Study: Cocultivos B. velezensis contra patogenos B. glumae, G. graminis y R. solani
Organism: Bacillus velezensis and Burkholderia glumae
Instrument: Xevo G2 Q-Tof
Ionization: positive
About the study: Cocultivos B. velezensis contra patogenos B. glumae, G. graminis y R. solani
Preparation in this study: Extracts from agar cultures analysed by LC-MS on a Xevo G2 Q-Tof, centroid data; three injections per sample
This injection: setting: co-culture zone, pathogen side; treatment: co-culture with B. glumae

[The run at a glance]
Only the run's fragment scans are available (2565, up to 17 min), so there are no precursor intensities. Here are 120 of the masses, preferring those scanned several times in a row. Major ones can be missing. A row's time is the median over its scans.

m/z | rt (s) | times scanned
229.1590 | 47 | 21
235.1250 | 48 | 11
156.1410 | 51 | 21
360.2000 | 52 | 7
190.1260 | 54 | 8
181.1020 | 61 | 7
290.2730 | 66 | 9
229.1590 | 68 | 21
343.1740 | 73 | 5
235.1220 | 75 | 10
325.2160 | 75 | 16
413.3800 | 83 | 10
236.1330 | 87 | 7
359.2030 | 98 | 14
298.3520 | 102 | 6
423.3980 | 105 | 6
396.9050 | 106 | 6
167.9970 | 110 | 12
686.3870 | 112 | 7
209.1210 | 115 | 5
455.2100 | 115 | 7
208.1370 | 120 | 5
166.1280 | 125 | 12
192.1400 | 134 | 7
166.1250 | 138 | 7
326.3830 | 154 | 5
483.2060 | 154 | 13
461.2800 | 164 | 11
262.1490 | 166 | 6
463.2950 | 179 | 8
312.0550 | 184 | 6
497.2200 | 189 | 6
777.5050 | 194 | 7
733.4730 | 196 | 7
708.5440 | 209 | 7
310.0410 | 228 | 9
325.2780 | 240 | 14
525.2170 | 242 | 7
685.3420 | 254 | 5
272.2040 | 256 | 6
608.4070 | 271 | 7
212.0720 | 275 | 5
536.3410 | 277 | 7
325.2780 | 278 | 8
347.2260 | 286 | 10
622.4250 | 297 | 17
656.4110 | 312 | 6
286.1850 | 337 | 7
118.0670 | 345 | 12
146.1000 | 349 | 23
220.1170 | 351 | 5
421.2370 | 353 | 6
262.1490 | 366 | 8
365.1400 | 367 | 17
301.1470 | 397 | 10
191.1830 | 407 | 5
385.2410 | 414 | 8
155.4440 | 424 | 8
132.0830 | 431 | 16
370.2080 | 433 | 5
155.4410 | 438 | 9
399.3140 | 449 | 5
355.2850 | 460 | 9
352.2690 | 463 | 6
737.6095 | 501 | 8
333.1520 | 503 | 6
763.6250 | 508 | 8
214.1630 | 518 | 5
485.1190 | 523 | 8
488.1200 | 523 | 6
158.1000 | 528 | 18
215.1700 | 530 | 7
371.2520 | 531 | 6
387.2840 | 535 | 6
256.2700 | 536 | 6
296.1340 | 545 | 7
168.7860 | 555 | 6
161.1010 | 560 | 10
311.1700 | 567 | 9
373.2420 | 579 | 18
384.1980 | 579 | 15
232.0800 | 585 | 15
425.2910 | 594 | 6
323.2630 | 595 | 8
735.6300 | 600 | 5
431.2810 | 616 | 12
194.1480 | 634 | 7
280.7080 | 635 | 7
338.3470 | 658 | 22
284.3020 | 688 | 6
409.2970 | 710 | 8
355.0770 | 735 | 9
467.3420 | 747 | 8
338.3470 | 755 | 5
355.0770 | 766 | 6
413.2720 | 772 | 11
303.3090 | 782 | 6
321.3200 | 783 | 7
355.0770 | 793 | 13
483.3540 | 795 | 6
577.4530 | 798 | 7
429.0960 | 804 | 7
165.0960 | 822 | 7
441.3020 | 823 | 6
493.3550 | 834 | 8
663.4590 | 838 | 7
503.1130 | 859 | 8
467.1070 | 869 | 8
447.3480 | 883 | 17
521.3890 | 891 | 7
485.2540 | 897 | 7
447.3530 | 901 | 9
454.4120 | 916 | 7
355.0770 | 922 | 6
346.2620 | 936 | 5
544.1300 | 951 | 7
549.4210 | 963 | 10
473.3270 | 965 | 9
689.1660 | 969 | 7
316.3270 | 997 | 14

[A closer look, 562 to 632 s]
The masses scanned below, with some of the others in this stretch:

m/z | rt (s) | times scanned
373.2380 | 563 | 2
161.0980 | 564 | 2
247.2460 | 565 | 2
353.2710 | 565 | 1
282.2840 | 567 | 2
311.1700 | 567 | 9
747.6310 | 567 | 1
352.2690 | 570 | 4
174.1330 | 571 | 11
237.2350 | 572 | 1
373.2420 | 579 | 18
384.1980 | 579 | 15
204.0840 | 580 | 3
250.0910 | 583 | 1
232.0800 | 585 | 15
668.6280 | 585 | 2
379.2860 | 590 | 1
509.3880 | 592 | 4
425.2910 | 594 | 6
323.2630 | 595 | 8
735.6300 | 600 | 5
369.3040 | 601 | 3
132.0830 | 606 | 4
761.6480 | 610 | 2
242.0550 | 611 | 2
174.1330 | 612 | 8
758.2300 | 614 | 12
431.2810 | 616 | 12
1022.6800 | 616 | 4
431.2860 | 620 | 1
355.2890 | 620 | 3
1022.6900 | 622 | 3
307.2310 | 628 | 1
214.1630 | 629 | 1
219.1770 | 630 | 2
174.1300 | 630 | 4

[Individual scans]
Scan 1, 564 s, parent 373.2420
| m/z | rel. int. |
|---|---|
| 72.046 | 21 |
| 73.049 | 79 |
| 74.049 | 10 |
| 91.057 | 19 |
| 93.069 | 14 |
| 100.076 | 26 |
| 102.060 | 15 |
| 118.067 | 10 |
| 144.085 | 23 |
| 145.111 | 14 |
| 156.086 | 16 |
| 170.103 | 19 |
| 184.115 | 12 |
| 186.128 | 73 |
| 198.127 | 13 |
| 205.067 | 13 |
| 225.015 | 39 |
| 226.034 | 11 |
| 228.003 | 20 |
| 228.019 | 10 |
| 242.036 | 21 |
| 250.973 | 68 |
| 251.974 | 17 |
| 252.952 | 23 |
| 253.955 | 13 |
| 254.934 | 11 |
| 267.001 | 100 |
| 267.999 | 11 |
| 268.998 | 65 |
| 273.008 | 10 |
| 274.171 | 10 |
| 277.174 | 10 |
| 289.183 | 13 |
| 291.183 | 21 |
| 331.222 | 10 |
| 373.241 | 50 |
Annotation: Small ions: 118.067 C8H8N+, 100.076 C5H10NO+.

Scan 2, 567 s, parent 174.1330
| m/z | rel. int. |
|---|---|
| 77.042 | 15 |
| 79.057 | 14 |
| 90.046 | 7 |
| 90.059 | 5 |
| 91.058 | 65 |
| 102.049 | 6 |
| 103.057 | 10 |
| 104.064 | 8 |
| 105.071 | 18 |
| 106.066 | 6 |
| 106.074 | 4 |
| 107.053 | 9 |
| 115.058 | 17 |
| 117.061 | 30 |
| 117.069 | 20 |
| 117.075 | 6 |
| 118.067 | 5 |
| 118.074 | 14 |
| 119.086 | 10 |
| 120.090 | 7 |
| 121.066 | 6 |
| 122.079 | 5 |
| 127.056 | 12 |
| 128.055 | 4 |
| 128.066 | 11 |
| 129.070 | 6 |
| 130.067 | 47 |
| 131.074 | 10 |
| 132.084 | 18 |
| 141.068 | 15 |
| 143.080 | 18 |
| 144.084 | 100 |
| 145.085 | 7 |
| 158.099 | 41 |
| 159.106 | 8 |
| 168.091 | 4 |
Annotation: Best ion formula, uncertain: C9H20NS+. This spectrum alone may not be enough to confirm it.

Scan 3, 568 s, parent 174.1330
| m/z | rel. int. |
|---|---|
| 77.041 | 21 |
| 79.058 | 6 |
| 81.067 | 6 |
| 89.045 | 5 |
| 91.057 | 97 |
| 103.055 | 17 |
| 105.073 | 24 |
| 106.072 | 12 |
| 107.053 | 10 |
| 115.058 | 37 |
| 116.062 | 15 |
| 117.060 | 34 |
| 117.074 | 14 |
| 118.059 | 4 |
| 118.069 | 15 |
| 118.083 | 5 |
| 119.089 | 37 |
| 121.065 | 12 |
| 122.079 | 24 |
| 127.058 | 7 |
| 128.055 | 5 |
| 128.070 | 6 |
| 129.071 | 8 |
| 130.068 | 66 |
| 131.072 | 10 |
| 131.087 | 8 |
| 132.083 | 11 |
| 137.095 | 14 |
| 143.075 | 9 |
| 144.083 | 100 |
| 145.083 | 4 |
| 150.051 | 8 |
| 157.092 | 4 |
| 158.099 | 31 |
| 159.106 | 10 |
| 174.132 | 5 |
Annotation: Mass differences fit C4H8 to 118.069, C3H9N to 115.058.

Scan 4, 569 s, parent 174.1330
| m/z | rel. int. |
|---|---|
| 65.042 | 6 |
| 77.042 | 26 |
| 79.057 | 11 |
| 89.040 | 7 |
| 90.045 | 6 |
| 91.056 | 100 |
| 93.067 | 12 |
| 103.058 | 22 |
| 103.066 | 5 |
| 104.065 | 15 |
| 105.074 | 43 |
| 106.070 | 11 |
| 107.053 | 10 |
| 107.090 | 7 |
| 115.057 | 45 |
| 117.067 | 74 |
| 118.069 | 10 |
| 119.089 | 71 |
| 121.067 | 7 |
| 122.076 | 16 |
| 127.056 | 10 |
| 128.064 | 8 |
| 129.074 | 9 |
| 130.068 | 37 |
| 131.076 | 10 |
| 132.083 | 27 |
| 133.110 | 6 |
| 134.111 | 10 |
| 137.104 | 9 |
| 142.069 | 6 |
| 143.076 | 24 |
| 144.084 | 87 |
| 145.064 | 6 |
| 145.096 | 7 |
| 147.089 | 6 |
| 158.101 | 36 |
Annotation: Mass differences fit C5H8 to 106.070.

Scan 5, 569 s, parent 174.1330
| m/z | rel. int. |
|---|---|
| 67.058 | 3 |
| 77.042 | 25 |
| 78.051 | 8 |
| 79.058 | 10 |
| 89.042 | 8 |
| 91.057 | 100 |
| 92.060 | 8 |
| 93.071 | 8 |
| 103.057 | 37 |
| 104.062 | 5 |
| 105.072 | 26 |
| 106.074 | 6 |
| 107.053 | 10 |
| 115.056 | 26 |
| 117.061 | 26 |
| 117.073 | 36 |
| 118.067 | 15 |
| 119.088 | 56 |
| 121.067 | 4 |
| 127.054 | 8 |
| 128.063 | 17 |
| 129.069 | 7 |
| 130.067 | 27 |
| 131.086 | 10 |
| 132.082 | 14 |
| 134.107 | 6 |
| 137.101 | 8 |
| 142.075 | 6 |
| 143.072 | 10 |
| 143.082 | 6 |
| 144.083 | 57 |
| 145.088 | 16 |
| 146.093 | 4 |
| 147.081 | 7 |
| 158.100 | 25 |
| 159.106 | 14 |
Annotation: Best ion formula, uncertain: C9H20NS+. This spectrum alone may not be enough to confirm it.

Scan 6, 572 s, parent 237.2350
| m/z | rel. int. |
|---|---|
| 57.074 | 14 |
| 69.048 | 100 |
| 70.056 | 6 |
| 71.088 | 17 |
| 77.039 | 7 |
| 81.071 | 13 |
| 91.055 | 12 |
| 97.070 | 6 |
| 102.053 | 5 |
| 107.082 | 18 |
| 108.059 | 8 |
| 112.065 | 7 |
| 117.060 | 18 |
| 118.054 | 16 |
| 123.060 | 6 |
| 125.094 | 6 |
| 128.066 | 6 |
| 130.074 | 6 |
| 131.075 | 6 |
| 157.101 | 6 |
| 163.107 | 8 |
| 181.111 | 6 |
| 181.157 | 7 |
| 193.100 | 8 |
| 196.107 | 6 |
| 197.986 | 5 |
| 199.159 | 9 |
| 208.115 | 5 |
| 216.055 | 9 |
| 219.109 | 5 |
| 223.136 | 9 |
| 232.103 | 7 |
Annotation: Best ion formula, uncertain: C15H29N2+. Some main peaks are unassigned, so the spectrum may be mixed.

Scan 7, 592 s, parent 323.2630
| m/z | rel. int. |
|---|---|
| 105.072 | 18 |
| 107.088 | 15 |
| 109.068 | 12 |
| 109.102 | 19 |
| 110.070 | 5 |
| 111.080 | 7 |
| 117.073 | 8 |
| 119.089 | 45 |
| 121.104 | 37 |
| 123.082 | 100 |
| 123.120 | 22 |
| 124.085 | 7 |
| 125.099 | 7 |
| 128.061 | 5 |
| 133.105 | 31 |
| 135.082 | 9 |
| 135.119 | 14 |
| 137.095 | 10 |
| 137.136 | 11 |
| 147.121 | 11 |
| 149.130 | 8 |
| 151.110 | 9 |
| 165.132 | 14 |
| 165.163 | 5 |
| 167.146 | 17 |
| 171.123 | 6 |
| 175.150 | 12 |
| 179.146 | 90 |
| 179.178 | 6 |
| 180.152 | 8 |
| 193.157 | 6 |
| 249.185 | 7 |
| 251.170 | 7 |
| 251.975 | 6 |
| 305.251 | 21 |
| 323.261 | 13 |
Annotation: Best ion formula, uncertain: C20H35O3+. Some main peaks are unassigned, so the spectrum may be mixed.

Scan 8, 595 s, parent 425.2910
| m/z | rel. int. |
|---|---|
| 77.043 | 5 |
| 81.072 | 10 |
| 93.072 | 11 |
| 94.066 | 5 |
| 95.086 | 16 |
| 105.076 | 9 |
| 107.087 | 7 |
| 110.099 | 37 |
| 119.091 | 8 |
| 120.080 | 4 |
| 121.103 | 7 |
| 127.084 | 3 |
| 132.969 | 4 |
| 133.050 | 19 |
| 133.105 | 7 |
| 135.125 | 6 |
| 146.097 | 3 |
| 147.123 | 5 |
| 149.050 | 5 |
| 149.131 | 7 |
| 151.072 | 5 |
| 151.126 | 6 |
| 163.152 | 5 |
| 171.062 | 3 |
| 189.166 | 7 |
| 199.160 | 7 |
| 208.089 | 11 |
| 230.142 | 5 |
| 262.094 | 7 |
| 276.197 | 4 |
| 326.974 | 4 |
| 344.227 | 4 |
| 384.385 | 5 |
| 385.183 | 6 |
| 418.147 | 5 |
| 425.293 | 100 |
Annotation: Small ions: 146.097 C10H12N+, 107.087 C8H11+, 95.086 C7H11+, 94.066 C6H8N+.

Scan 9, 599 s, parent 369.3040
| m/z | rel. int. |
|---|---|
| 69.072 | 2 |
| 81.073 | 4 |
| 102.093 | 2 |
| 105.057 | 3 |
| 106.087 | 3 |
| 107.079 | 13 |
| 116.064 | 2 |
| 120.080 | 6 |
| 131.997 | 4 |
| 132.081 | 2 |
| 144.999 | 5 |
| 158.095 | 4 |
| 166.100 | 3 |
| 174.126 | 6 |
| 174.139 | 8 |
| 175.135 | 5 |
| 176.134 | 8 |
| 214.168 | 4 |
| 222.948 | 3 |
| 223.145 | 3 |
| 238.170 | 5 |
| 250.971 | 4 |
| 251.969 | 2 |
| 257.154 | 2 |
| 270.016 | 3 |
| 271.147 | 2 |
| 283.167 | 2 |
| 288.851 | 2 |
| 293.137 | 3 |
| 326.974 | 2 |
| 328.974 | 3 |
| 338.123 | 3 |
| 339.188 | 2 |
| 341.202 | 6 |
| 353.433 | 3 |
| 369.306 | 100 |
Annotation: Small ions: 132.081 C9H10N+, 106.087 C4H12NO2+.

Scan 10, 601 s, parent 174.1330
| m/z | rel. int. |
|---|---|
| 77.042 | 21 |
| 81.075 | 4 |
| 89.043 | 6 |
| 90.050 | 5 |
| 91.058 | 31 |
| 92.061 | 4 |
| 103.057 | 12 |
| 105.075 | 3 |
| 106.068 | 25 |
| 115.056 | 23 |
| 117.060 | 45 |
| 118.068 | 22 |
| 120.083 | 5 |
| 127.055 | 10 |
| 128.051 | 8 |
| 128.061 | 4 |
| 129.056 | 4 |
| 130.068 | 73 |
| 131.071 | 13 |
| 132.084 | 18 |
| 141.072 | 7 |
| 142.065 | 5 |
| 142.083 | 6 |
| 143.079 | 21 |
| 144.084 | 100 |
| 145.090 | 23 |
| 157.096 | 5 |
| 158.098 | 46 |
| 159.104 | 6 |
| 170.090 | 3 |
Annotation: Unknown.

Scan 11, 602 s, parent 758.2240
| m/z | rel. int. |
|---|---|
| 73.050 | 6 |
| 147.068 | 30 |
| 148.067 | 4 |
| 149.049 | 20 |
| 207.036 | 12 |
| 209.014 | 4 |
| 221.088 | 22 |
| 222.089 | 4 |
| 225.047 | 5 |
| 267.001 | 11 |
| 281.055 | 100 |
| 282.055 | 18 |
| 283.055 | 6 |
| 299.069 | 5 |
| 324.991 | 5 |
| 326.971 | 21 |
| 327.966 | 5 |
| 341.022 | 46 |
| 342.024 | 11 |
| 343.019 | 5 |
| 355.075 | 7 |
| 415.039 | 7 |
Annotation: Likely siloxane background ion. (p = 0.95)

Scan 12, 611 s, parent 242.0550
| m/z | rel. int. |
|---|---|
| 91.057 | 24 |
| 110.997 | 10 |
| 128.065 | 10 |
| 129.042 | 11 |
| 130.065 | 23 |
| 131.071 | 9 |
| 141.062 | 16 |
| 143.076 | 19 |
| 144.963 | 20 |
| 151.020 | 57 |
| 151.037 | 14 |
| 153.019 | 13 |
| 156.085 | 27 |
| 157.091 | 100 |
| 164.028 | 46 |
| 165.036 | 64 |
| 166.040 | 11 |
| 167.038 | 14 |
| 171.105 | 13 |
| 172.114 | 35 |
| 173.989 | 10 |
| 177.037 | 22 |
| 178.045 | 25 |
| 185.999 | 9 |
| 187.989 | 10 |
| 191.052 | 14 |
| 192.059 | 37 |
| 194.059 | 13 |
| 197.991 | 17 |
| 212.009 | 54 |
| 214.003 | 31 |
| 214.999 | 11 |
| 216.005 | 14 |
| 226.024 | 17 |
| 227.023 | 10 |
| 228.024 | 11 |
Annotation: Not annotated.

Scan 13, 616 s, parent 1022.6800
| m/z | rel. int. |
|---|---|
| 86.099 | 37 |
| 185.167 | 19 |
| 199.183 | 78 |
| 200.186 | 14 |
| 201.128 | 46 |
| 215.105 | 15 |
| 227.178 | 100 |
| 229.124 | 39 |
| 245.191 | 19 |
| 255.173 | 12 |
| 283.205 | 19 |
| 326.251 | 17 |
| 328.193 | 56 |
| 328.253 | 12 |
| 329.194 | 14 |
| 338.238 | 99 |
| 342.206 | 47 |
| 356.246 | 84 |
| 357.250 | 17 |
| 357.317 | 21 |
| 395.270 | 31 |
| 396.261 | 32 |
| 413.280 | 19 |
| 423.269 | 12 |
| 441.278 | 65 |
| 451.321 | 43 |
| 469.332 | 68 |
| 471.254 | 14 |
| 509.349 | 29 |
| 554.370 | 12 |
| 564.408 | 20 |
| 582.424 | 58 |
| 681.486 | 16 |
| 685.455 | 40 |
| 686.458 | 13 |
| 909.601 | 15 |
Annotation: Ion formula C52H92N7O13+; adduct and structure open. (p = 0.99).
Annotated peaks: 185.167 C10H21N2O+; 201.128 C14H17O+; 229.124 C15H17O2+; 245.191 C17H25O+; 255.173 C13H23N2O3+; 283.205 C15H27N2O3+; 326.251 C22H32NO+; 328.193 C20H26NO3+; 328.253 C19H30N5+; 338.238 C22H30N2O+•; 357.317 C25H41O+; 413.280 C20H37N4O5+

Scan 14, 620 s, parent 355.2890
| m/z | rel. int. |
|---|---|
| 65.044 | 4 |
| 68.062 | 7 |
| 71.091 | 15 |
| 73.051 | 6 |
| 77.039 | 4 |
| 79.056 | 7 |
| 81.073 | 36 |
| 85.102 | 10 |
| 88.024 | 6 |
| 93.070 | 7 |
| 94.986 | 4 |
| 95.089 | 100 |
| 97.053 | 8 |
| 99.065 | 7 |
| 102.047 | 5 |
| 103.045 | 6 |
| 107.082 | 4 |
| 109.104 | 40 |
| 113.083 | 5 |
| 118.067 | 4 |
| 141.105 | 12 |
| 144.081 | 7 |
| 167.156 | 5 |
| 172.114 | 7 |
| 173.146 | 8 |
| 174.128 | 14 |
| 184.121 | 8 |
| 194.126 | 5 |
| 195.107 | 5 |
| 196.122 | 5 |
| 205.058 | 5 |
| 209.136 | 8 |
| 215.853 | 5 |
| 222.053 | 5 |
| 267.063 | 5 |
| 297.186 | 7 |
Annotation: Small ions: 172.114 C12H14N+, 144.081 C10H10N+, 93.070 C7H9+, 85.102 C6H13+.

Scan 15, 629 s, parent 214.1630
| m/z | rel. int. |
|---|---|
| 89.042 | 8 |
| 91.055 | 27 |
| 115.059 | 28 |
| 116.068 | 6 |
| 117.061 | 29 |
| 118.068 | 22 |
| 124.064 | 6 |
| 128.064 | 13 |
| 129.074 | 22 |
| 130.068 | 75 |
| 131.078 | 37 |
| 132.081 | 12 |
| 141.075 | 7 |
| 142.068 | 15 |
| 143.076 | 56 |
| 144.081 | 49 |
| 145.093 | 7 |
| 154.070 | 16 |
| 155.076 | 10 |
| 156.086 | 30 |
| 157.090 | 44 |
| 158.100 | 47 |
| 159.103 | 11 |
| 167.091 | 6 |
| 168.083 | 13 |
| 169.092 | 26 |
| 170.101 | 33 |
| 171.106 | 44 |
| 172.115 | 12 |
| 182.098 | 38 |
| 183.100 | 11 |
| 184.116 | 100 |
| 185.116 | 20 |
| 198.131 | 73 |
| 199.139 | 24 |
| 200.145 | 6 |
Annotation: Mass differences fit C3H6 to 172.115, C4H8 to 158.100.

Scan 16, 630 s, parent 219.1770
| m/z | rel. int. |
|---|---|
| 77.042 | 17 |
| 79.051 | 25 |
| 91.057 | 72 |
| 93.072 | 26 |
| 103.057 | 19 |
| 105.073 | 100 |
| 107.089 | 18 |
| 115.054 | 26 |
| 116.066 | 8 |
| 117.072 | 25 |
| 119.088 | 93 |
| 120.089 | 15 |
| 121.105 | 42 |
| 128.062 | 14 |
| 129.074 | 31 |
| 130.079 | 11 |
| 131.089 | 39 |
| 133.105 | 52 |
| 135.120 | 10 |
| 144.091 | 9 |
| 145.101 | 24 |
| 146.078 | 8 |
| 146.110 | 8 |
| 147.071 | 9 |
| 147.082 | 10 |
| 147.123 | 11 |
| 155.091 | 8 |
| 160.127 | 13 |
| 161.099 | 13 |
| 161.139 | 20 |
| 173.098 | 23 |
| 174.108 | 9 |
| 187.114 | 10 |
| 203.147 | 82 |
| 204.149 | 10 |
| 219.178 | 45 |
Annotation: No confident match or formula.

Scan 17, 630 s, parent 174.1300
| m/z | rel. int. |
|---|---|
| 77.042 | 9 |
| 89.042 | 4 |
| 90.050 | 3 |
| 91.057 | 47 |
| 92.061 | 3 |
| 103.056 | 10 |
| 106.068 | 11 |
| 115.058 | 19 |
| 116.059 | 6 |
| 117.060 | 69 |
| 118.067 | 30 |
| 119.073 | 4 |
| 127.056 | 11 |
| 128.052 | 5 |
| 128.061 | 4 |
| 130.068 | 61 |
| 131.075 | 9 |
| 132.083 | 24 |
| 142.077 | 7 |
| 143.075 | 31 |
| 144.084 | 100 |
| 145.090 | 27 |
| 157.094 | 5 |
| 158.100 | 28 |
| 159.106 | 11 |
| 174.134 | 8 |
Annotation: Mass differences fit C3H6 to 132.083, C4H8 to 118.067.

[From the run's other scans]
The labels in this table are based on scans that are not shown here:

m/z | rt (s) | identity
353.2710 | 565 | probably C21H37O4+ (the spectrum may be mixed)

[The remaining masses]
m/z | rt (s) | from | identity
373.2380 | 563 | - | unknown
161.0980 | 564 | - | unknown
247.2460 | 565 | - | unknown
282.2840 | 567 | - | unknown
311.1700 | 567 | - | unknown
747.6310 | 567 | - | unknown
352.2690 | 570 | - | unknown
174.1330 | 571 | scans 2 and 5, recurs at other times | tentatively C9H20NS+ (perhaps background, or a peak's tail)
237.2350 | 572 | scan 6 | tentatively C15H29N2+ (the spectrum may be mixed)
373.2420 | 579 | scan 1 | unknown
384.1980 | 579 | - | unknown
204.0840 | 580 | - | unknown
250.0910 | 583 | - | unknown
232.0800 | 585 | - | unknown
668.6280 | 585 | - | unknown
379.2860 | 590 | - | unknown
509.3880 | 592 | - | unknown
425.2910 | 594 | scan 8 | unknown
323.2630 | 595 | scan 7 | tentatively C20H35O3+ (the spectrum may be mixed)
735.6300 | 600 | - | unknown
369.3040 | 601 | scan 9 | unknown
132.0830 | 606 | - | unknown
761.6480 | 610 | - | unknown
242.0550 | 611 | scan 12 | unknown
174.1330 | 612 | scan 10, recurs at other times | unknown (perhaps background, or a peak's tail)
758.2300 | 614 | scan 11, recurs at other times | probably a siloxane background ion (perhaps background, or a peak's tail)
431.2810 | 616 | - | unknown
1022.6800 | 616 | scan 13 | C52H92N7O13+
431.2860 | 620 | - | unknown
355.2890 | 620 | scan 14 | unknown
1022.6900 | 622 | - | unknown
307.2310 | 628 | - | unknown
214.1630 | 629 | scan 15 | unknown
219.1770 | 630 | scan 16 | unknown
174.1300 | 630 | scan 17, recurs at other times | unknown (perhaps background, or a peak's tail)